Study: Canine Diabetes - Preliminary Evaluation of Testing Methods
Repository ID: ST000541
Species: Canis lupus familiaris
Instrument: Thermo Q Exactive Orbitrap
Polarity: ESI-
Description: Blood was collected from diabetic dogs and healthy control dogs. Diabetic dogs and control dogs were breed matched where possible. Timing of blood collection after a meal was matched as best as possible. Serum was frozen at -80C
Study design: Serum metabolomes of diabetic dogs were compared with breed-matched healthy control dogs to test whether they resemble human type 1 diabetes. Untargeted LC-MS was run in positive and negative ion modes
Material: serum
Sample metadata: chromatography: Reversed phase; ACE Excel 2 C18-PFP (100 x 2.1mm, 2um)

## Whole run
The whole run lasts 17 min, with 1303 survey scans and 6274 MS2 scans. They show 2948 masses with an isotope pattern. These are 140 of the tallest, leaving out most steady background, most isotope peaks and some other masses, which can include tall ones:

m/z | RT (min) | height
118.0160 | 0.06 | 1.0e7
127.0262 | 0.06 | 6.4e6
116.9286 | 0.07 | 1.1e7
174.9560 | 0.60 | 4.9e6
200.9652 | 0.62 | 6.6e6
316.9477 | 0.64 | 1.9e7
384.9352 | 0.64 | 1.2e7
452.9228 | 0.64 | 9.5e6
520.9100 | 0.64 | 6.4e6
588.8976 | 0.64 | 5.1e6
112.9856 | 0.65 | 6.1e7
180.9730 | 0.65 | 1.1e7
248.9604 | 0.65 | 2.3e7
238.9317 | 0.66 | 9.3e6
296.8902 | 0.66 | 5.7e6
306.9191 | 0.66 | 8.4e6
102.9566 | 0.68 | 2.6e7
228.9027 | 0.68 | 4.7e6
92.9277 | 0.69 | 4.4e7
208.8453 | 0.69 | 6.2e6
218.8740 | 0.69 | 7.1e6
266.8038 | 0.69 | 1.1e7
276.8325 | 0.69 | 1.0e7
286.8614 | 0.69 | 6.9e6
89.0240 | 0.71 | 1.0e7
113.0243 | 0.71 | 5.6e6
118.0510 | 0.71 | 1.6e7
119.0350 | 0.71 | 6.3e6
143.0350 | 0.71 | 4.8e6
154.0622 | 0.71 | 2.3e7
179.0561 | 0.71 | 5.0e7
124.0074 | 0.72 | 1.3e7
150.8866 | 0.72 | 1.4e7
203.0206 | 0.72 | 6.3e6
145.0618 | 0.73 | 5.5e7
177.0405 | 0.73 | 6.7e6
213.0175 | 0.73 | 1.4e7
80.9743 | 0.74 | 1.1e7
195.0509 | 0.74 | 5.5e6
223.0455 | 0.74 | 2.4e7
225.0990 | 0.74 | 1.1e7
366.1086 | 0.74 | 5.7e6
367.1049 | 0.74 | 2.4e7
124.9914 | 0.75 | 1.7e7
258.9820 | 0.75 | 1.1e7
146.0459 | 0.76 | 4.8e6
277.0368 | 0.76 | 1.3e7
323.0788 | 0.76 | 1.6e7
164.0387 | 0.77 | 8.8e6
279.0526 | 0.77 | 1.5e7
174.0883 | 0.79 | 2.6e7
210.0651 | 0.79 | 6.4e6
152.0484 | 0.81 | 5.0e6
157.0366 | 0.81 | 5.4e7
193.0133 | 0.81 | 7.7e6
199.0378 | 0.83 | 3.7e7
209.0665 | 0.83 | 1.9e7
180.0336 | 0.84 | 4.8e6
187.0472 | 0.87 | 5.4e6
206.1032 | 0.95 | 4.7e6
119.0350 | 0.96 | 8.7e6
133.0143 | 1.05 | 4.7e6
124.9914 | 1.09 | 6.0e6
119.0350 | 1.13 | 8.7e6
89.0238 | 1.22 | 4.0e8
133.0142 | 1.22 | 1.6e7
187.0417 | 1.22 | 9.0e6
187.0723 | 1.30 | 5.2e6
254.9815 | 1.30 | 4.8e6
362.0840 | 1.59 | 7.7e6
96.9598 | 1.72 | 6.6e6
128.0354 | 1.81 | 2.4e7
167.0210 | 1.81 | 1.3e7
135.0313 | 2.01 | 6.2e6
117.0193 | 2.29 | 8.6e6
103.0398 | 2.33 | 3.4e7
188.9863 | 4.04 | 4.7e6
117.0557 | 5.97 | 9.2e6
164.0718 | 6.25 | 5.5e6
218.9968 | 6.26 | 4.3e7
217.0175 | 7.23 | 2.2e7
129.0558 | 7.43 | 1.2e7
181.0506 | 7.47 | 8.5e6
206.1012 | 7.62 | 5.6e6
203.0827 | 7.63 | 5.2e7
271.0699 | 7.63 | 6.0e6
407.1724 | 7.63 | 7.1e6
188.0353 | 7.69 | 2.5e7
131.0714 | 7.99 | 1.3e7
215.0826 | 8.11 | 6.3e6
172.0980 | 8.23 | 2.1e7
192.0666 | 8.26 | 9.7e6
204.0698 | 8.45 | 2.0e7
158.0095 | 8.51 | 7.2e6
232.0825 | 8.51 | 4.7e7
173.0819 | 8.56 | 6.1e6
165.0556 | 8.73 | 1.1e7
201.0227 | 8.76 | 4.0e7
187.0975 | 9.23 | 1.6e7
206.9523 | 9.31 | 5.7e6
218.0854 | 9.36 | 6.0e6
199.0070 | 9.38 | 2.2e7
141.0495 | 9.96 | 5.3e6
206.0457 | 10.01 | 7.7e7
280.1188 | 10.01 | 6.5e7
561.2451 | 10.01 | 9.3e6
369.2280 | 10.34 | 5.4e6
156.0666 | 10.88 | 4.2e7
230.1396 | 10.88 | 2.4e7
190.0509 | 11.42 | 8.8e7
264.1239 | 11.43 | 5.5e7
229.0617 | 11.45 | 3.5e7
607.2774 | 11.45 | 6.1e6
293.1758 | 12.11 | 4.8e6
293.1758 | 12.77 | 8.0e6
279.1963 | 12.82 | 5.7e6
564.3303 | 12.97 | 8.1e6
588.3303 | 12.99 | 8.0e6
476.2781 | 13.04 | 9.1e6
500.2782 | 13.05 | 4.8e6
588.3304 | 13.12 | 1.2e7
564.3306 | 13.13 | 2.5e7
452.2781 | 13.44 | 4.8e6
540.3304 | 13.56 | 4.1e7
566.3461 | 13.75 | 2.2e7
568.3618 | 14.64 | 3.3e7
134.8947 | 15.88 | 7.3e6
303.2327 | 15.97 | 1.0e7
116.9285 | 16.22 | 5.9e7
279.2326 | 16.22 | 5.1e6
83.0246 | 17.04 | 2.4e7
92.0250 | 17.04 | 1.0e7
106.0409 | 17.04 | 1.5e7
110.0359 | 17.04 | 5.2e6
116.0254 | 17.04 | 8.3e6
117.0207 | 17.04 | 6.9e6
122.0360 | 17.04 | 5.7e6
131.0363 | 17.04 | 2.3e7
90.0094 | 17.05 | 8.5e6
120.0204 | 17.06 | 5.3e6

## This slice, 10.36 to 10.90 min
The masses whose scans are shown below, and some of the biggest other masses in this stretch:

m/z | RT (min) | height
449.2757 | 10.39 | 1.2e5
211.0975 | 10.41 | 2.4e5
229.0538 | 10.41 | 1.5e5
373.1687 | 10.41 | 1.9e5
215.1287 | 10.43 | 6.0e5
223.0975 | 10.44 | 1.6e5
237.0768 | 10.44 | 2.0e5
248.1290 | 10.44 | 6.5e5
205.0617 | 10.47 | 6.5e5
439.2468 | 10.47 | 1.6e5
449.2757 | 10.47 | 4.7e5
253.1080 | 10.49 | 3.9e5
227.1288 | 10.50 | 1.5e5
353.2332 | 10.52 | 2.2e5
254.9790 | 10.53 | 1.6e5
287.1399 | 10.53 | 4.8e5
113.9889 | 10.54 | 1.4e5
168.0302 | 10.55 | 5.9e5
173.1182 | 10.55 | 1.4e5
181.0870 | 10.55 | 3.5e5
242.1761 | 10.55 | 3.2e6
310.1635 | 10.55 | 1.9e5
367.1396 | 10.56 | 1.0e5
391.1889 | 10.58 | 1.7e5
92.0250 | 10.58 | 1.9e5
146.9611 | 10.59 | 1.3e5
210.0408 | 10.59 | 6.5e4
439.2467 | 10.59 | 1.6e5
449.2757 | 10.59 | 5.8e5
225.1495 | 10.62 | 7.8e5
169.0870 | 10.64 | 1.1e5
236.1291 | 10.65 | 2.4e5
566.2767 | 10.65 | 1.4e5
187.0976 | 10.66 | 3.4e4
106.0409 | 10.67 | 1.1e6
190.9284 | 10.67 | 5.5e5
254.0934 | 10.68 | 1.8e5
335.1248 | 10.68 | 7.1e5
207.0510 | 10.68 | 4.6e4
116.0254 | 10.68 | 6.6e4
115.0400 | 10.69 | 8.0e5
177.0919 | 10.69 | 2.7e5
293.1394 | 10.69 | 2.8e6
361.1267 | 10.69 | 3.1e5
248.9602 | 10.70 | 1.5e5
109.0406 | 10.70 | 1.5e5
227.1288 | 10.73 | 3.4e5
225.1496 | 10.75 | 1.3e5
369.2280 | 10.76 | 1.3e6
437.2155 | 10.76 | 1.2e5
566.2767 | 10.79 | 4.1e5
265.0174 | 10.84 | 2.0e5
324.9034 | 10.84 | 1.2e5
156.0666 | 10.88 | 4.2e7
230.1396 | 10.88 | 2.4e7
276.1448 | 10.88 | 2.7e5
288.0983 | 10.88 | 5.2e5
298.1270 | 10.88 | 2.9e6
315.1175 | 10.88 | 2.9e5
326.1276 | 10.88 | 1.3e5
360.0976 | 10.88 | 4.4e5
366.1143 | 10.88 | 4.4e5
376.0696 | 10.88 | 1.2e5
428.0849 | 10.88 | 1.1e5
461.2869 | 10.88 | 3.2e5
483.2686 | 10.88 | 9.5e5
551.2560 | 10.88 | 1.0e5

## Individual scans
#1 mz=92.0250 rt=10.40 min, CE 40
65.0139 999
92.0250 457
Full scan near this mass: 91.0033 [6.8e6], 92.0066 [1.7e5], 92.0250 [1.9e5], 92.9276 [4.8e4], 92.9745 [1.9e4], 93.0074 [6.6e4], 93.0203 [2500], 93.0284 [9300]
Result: C4H2N3-; most likely C4H3N3 as [M-H]-. No structure assigned. This scan alone may not settle the call. Confidence 0.93.
Peak formulas, by exact mass: 65.0139 C3HN2- (HCN lost); 92.0250 C4H2N3- (precursor)

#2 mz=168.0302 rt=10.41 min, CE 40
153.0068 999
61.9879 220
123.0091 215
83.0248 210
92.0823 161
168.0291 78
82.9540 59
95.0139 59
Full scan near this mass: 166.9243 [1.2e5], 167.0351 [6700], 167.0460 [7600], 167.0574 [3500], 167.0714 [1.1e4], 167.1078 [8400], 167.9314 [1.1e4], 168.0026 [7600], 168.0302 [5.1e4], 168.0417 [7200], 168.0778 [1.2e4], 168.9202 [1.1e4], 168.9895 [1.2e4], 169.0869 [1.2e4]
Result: The ion is C7H6NO4-. Confidence 1.00.
Peak formulas, by exact mass: 95.0139 C5H3O2- (C2H3NO2 lost); 168.0291 C7H6NO4- (precursor)

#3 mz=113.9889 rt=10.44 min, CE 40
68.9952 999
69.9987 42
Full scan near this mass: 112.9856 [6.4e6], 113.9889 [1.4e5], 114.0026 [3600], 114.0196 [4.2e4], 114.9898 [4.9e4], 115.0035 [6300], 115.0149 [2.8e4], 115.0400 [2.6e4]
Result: Likely Trifluoroacetic acid, O=C(O)C(F)(F)F (C2HF3O2, [M-H]-). Confidence 0.77. Class: Carboxylic acids and derivatives. What was isolated is the M+1 isotope of that ion.

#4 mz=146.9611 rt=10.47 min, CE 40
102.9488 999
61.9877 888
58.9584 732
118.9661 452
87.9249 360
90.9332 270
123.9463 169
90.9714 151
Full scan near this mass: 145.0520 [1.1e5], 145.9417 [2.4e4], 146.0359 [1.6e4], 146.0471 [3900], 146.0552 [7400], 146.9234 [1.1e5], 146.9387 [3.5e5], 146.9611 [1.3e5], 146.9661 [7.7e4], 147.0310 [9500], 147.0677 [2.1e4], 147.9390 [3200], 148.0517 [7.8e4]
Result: Likely inorganic or metal-containing ion. Confidence 0.80. The spectrum may be mixed.

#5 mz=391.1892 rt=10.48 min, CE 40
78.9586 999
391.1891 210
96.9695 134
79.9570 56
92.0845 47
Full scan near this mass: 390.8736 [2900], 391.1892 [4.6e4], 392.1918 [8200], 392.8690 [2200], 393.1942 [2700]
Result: Formula candidates: C18H32O7P- 0.86. Top candidate: [M-H]- of C18H33O7P. Assuming C18H32O7P-: peaks explained: 96.9695 H2O4P-, 78.9586 O3P-.

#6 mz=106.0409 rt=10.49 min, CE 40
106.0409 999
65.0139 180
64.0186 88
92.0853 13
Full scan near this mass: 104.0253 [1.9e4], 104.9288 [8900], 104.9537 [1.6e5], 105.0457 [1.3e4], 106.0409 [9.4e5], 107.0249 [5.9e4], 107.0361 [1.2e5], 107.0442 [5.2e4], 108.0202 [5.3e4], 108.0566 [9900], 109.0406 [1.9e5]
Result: C5H4N3-; most likely C5H5N3 as [M-H]-. No structure assigned. Confidence 0.98.
Possible structures for C5H5N3 [M-H]- (probability): 2-(1-aminoethylidene)propanedinitrile, CC(N)=C(C#N)C#N (0.06); CC(CC#N)=NC#N (in silico) (0.05); not listed (0.89)
Peak formulas, by exact mass: 64.0186 C4H2N- (CH2N2 lost); 65.0139 C3HN2- (C2H3N lost); 106.0409 C5H4N3- (precursor)

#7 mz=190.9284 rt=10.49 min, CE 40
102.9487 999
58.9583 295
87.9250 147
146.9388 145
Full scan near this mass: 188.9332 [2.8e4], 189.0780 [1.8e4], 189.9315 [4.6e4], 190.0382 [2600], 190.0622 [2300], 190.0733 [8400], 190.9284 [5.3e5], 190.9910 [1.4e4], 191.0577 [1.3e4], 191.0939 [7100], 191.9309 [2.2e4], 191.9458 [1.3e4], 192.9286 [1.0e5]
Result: Likely inorganic or metal-containing ion. Confidence 0.80.

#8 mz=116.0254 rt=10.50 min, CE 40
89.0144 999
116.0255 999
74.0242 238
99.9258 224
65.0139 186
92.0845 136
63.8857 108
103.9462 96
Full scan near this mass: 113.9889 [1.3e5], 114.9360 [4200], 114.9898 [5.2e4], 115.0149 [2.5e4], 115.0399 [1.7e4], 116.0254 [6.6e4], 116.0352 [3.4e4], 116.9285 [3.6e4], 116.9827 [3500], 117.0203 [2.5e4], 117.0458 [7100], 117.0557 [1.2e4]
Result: C6H2N3-; most likely C6H3N3 as [M-H]-. No structure assigned. Confidence 0.97.
Possible structures for C6H3N3 [M-H]- (probability): prop-1-ene-1,1,3-tricarbonitrile, N#CCC=C(C#N)C#N (0.10); 1H-pyrrole-3,4-dicarbonitrile, N#Cc1c[nH]cc1C#N (0.04); 1H-pyrrole-2,3-dicarbonitrile, N#Cc1cc[nH]c1C#N (0.03); not listed (0.83)

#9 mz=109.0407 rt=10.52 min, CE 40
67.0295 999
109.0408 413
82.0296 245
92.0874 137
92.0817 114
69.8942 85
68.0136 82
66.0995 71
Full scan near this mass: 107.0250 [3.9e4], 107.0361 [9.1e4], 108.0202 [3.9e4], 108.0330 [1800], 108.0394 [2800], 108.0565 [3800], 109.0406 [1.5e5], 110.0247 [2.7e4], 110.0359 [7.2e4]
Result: C5H5N2O-; most likely C5H6N2O as [M-H]-. No structure assigned. Confidence 0.97.
Possible structures for C5H6N2O [M-H]- (probability): N-[(Z)-2-cyanoethenyl]acetamide, CC(=O)NC=CC#N (0.43); N-(1-cyanoethenyl)acetamide, C=C(C#N)NC(C)=O (0.08); not listed (0.49)
Peak formulas, by exact mass: 67.0295 C3H3N2- (C2H2O lost); 68.0136 C3H2NO- (C2H3N lost); 82.0296 C4H4NO- (HCN lost); 109.0408 C5H5N2O- (precursor)

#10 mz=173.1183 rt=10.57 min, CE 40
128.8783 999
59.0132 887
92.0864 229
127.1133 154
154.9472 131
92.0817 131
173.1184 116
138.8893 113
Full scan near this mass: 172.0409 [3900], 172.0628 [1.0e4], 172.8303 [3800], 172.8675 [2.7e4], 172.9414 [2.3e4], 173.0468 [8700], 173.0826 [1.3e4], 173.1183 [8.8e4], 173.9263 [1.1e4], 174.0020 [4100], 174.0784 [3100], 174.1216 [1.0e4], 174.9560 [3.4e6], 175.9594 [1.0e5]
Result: The ion is C9H17O3-. Much of the strong signal is not assigned to this ion.

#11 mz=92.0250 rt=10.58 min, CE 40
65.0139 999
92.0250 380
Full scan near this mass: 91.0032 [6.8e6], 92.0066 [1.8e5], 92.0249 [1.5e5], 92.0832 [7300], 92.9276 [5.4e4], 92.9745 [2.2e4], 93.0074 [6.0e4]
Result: C4H2N3-; most likely C4H3N3 as [M-H]-. No structure assigned. Confidence 0.99. Class: Organonitrogen compounds.
Possible structures for C4H3N3 [M-H]- (probability): 2-(aminomethylidene)propanedinitrile, N#CC(C#N)=CN (0.29); 2-aminobut-2-enedinitrile, N#CC=C(N)C#N (0.05); 1H-pyrazole-4-carbonitrile, N#Cc1cn[nH]c1 (0.04); not listed (0.62)
Peak formulas, by exact mass: 65.0139 C3HN2- (HCN lost); 92.0250 C4H2N3- (precursor)

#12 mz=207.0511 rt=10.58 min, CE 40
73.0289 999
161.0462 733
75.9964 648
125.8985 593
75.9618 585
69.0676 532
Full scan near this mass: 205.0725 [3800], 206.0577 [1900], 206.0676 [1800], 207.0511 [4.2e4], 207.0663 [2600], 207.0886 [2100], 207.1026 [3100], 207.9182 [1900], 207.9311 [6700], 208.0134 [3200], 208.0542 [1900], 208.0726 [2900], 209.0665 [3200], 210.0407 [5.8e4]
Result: The ion is C7H11O7-. Confidence 0.99.
Peak formulas, by exact mass: 73.0289 C3H5O2-; 161.0462 C6H9O5- (CH2O2 lost)

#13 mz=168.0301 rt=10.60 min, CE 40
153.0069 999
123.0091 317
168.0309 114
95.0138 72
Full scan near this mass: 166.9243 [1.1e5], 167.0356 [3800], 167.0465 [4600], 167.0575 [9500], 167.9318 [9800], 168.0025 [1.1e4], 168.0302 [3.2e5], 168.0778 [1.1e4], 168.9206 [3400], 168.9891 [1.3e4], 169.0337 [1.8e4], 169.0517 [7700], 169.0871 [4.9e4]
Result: C7H6NO4-; most likely C7H7NO4 as [M-H]-. No structure assigned. Confidence 1.00.
Possible structures for C7H7NO4 [M-H]- (probability): 2-Methoxy-4-nitrophenol, COc1cc([N+](=O)[O-])ccc1O (0.08); 2-Methoxy-5-nitrophenol, COc1ccc([N+](=O)[O-])cc1O (0.07); not listed (0.85)
Peak formulas, by exact mass: 95.0138 C5H3O2- (C2H3NO2 lost); 168.0309 C7H6NO4- (precursor)

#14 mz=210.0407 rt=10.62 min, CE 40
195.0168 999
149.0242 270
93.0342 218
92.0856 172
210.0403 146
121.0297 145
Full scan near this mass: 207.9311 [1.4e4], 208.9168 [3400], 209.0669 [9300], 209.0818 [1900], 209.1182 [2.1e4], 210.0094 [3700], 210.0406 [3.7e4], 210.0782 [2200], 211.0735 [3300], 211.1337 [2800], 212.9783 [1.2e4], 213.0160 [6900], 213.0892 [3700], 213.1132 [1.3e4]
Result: C9H8NO5-; most likely C9H9NO5 as [M-H]-. No structure assigned. Confidence 0.96.
Possible structures for C9H9NO5 [M-H]- (probability): 3-methoxy-5-[(E)-2-nitroethenyl]benzene-1,2-diol, COc1cc(C=C[N+](=O)[O-])cc(O)c1O (0.43); Nitroapocynin, COc1cc(C(C)=O)cc([N+](=O)[O-])c1O (0.05); not listed (0.52)
Peak formulas, by exact mass: 93.0342 C6H5O-; 121.0297 C7H5O2- (C2H3NO3 lost); 149.0242 C8H5O3- (CH3NO2 lost); 195.0168 C8H5NO5-•; 210.0403 C9H8NO5- (precursor)

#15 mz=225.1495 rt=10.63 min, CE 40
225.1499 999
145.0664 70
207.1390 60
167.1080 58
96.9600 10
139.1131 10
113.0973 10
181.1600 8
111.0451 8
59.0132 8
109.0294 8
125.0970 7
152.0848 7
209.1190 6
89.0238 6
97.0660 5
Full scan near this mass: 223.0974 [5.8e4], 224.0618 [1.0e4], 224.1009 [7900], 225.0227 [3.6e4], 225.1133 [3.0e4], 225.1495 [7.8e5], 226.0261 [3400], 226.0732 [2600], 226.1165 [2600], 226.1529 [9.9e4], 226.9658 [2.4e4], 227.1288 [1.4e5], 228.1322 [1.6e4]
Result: C13H21O3-; most likely C13H22O3 as [M-H]-. No structure assigned. Confidence 0.97.
Peak formulas, by exact mass: 59.0132 C2H3O2-; 89.0238 C3H5O3-; 97.0660 C6H9O-; 109.0294 C6H5O2-; 111.0451 C6H7O2-; 113.0973 C7H13O-; 125.0970 C8H13O-; 139.1131 C9H15O- (C4H6O2 lost); 145.0664 C10H9O-; 152.0848 C9H12O2-•; 167.1080 C10H15O2- (C3H6O lost); 181.1600 C12H21O- (CO2 lost); 207.1390 C13H19O2- (H2O lost); 209.1190 C12H17O3- (CH4 lost); 225.1499 C13H21O3- (precursor)

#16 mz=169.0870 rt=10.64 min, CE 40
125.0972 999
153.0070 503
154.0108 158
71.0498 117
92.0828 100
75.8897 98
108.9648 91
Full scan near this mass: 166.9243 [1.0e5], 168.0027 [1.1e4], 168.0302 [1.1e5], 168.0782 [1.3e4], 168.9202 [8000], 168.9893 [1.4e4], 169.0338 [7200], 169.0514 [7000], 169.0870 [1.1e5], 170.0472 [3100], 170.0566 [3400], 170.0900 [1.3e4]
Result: The ion is C9H13O3-. Confidence 0.99.
Peak formulas, by exact mass: 71.0498 C4H7O- (C5H6O2 lost); 125.0972 C8H13O- (CO2 lost)

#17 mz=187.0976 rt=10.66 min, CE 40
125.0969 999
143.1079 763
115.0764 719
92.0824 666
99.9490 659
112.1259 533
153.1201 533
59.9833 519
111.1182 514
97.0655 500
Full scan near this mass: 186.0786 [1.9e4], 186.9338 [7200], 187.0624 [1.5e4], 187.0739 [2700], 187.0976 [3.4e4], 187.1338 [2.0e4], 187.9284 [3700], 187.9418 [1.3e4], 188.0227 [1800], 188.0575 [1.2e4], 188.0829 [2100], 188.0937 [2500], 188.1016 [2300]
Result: The ion is C9H15O4-. Confidence 0.96.
Peak formulas, by exact mass: 97.0655 C6H9O- (C3H6O3 lost); 115.0764 C6H11O2- (C3H4O2 lost); 125.0969 C8H13O- (CH2O3 lost); 143.1079 C8H15O2- (CO2 lost)

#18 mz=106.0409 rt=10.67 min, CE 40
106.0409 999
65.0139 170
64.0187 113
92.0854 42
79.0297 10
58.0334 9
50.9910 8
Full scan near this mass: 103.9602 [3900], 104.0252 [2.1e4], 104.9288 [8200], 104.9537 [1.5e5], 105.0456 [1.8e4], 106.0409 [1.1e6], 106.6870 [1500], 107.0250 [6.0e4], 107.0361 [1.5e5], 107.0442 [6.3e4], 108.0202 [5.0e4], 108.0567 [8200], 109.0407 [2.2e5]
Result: C5H4N3-; most likely C5H5N3 as [M-H]-. No structure assigned. Confidence 0.98.
Possible structures for C5H5N3 [M-H]- (probability): 2-(1-aminoethylidene)propanedinitrile, CC(N)=C(C#N)C#N (0.06); CC(CC#N)=NC#N (in silico) (0.05); not listed (0.89)
Peak formulas, by exact mass: 64.0187 C4H2N- (CH2N2 lost); 65.0139 C3HN2- (C2H3N lost); 79.0297 C4H3N2- (HCN lost); 106.0409 C5H4N3- (precursor)

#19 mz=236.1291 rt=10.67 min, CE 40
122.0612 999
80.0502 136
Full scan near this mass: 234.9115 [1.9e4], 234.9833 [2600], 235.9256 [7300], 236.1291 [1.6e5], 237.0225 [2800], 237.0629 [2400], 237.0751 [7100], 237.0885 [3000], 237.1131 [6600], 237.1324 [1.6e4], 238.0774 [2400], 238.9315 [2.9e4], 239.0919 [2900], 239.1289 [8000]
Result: The ion is C13H18NO3-. Confidence 0.97.
Peak formulas, by exact mass: 80.0502 C5H6N-; 122.0612 C7H8NO-

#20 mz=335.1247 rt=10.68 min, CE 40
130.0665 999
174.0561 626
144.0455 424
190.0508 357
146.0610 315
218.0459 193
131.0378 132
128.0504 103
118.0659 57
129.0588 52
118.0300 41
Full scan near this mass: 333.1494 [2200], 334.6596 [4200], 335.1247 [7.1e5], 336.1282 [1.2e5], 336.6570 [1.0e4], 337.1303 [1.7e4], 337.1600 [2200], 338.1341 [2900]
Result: C16H19N2O6-; most likely C16H20N2O6 as [M-H]-. No structure assigned. Confidence 0.88.
Possible structures for C16H20N2O6 [M-H]- (probability): CC(C)(C)OC(=O)NC(CC(=O)c1ccccc1NC=O)C(=O)O (0.11); not listed (0.89)
Peak formulas, by exact mass: 118.0300 C7H4NO-; 118.0659 C8H8N-; 128.0504 C9H6N-; 130.0665 C9H8N-; 131.0378 C8H5NO-•; 144.0455 C9H6NO-; 146.0610 C9H8NO-; 174.0561 C10H8NO2-; 190.0508 C10H8NO3-; 218.0459 C11H8NO4-

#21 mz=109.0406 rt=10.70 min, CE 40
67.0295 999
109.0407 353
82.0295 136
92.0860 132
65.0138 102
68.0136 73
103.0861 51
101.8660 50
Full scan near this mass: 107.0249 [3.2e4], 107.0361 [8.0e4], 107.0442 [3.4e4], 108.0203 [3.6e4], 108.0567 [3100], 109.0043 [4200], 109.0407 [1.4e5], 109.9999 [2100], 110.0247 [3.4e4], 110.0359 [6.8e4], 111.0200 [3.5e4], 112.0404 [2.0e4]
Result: C5H5N2O-; most likely C5H6N2O as [M-H]-. No structure assigned. Confidence 0.99.
Possible structures for C5H6N2O [M-H]- (probability): N-[(Z)-2-cyanoethenyl]acetamide, CC(=O)NC=CC#N (0.43); N-(1-cyanoethenyl)acetamide, C=C(C#N)NC(C)=O (0.08); not listed (0.49)
Peak formulas, by exact mass: 65.0138 C3HN2- (C2H4O lost); 67.0295 C3H3N2- (C2H2O lost); 68.0136 C3H2NO- (C2H3N lost); 82.0295 C4H4NO- (HCN lost); 109.0407 C5H5N2O- (precursor)

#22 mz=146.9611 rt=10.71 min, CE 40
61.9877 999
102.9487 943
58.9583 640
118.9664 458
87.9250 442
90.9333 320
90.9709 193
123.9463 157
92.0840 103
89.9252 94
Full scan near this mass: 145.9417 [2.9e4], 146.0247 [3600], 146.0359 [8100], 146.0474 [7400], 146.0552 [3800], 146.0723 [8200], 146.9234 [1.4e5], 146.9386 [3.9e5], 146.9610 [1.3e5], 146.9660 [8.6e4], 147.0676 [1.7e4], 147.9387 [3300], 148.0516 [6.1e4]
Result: Likely inorganic or metal-containing ion. Confidence 0.80. The spectrum may be mixed.

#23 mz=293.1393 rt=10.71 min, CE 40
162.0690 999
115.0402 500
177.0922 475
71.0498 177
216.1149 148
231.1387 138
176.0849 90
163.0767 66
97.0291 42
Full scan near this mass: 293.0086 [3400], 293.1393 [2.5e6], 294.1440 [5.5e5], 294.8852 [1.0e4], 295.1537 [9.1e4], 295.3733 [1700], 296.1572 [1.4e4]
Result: The ion is C16H21O5-. Confidence 1.00.
Peak formulas, by exact mass: 71.0498 C4H7O-; 97.0291 C5H5O2-; 115.0402 C5H7O3-; 162.0690 C10H10O2-•; 163.0767 C10H11O2-; 177.0922 C11H13O2-; 216.1149 C14H16O2-•; 231.1387 C15H19O2- (CH2O3 lost)

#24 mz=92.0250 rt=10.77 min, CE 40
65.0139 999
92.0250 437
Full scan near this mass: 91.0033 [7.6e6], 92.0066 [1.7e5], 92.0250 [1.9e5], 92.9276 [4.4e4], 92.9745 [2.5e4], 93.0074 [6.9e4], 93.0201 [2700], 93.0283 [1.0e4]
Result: C4H2N3-; most likely C4H3N3 as [M-H]-. No structure assigned. Confidence 0.99. Class: Organonitrogen compounds.
Possible structures for C4H3N3 [M-H]- (probability): 2-(aminomethylidene)propanedinitrile, N#CC(C#N)=CN (0.29); 2-aminobut-2-enedinitrile, N#CC=C(N)C#N (0.05); 1H-pyrazole-4-carbonitrile, N#Cc1cn[nH]c1 (0.04); not listed (0.62)
Peak formulas, by exact mass: 65.0139 C3HN2- (HCN lost); 92.0250 C4H2N3- (precursor)

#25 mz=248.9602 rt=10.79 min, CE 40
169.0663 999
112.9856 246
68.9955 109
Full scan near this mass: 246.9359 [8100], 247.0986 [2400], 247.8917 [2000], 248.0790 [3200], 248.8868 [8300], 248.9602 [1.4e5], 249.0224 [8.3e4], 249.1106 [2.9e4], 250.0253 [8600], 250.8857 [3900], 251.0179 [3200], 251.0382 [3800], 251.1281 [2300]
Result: Likely inorganic or metal-containing ion. This scan alone may not settle the call. Confidence 0.78.

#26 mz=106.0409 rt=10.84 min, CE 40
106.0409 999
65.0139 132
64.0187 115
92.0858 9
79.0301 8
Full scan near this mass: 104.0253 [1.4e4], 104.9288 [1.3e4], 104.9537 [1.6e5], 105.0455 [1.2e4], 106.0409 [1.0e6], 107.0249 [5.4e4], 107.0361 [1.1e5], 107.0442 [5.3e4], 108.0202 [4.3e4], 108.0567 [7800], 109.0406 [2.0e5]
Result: C5H4N3-; most likely C5H5N3 as [M-H]-. No structure assigned. Confidence 0.98.
Possible structures for C5H5N3 [M-H]- (probability): 2-(1-aminoethylidene)propanedinitrile, CC(N)=C(C#N)C#N (0.06); CC(CC#N)=NC#N (in silico) (0.05); not listed (0.89)
Peak formulas, by exact mass: 64.0187 C4H2N- (CH2N2 lost); 65.0139 C3HN2- (C2H3N lost); 79.0301 C4H3N2- (HCN lost); 106.0409 C5H4N3- (precursor)

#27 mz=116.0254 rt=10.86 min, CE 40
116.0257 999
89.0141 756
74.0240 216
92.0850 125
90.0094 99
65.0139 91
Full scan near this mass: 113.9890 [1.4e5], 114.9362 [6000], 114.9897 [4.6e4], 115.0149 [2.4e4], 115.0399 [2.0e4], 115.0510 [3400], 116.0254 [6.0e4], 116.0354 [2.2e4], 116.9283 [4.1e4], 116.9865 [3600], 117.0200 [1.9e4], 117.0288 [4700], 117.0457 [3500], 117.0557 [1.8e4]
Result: C6H2N3-; most likely C6H3N3 as [M-H]-. No structure assigned. Confidence 0.97.
Possible structures for C6H3N3 [M-H]- (probability): prop-1-ene-1,1,3-tricarbonitrile, N#CCC=C(C#N)C#N (0.10); 1H-pyrrole-3,4-dicarbonitrile, N#Cc1c[nH]cc1C#N (0.04); 1H-pyrrole-2,3-dicarbonitrile, N#Cc1cc[nH]c1C#N (0.03); not listed (0.83)
Peak formulas, by exact mass: 90.0094 C4N3- (C2H2 lost); 116.0257 C6H2N3- (precursor)

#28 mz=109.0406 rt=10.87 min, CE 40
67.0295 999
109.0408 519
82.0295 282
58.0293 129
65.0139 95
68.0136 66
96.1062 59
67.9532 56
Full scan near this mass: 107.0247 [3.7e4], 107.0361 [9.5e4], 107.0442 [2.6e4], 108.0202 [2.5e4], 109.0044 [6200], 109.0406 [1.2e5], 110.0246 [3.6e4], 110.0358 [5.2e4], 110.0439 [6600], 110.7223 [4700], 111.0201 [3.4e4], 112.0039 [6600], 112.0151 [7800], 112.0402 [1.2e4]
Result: C5H5N2O-; most likely C5H6N2O as [M-H]-. No structure assigned. Confidence 0.97.
Possible structures for C5H6N2O [M-H]- (probability): N-[(Z)-2-cyanoethenyl]acetamide, CC(=O)NC=CC#N (0.30); N-(1-cyanoethenyl)acetamide, C=C(C#N)NC(C)=O (0.12); 1-Acetylimidazole, CC(=O)n1ccnc1 (0.04); not listed (0.54)
Peak formulas, by exact mass: 65.0139 C3HN2- (C2H4O lost); 67.0295 C3H3N2- (C2H2O lost); 68.0136 C3H2NO- (C2H3N lost); 82.0295 C4H4NO- (HCN lost); 109.0408 C5H5N2O- (precursor)

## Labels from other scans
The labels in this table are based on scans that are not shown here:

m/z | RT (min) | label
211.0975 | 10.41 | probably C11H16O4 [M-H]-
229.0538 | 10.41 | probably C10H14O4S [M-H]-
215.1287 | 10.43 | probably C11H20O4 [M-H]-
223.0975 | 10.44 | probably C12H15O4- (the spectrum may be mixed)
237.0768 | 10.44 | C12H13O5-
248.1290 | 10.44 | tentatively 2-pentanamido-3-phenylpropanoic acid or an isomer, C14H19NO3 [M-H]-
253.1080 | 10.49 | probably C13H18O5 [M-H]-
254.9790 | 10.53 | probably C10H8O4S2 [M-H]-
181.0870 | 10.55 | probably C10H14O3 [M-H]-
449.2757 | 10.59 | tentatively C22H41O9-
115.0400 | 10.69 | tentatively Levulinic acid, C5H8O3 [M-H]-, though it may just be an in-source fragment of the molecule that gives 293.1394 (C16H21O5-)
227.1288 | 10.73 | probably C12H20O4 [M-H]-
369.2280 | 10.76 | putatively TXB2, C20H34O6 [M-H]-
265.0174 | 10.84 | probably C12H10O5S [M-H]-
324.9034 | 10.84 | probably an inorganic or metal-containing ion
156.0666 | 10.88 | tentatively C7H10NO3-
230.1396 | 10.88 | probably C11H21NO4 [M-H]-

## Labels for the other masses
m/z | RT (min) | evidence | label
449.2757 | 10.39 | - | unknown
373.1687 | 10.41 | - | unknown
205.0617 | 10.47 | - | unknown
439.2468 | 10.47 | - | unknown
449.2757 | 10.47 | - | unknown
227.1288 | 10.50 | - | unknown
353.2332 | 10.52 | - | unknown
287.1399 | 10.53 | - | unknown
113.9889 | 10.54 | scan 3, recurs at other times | perhaps an isotope peak of C2F3O2- (perhaps background, or a peak's tail)
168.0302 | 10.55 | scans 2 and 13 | probably C7H7NO4 [M-H]-
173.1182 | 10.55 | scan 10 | probably C9H17O3- (the spectrum may be mixed)
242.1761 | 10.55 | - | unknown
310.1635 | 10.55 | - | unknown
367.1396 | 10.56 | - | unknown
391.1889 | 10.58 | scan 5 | unknown
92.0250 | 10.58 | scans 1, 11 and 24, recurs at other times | probably C4H3N3 [M-H]- (perhaps background, or a peak's tail)
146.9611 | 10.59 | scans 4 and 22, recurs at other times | probably an inorganic or metal-containing ion (perhaps background, or a peak's tail)
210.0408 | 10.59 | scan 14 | probably C9H9NO5 [M-H]-
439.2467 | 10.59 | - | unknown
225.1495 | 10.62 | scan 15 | probably C13H22O3 [M-H]-
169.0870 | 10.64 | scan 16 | C9H13O3-
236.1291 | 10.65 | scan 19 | C13H18NO3-
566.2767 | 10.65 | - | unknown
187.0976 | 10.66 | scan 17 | C9H15O4-
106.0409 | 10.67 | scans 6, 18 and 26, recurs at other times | probably C5H5N3 [M-H]- (perhaps background, or a peak's tail)
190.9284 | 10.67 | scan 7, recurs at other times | probably an inorganic or metal-containing ion (perhaps background, or a peak's tail)
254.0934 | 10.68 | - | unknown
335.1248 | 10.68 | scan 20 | probably C16H20N2O6 [M-H]-
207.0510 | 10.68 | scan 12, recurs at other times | C7H11O7- (perhaps background, or a peak's tail)
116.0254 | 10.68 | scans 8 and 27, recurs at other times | probably C6H3N3 [M-H]- (perhaps background, or a peak's tail)
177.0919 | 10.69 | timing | probably an in-source fragment of the molecule that gives 293.1394 (C16H21O5-)
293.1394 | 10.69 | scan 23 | C16H21O5-
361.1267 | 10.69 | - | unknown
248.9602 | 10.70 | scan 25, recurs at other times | probably an inorganic or metal-containing ion (perhaps background, or a peak's tail)
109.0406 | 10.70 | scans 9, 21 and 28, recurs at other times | probably C5H6N2O [M-H]- (perhaps background, or a peak's tail)
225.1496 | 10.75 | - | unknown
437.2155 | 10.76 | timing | probably [M-H+HCOONa]- of the molecule that gives 369.2280 (putatively TXB2)
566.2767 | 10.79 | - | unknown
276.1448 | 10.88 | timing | probably [M+HCOO]- of the molecule that gives 230.1396 (C11H21NO4)
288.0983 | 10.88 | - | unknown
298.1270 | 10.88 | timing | probably [M-H+HCOONa]- of the molecule that gives 230.1396 (C11H21NO4)
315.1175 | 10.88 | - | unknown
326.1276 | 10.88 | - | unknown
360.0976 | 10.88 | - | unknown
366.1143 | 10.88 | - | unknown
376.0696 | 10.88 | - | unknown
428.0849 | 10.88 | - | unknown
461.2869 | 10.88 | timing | probably [2M-H]- of the molecule that gives 230.1396 (C11H21NO4)
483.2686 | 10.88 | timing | probably [2M+Na-2H]- of the molecule that gives 230.1396 (C11H21NO4)
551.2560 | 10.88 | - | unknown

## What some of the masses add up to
- At 10.76 min, 2 masses probably come from one molecule, putatively TXB2 (C20H34O6): 369.2280 [M-H]- and 437.2155 [M-H+HCOONa]-.
- At 10.88 min, 5 masses probably come from one molecule, C11H21NO4: 230.1396 [M-H]-, 276.1448 [M+HCOO]-, 298.1270 [M-H+HCOONa]-, 461.2869 [2M-H]- and 483.2686 [2M+Na-2H]-.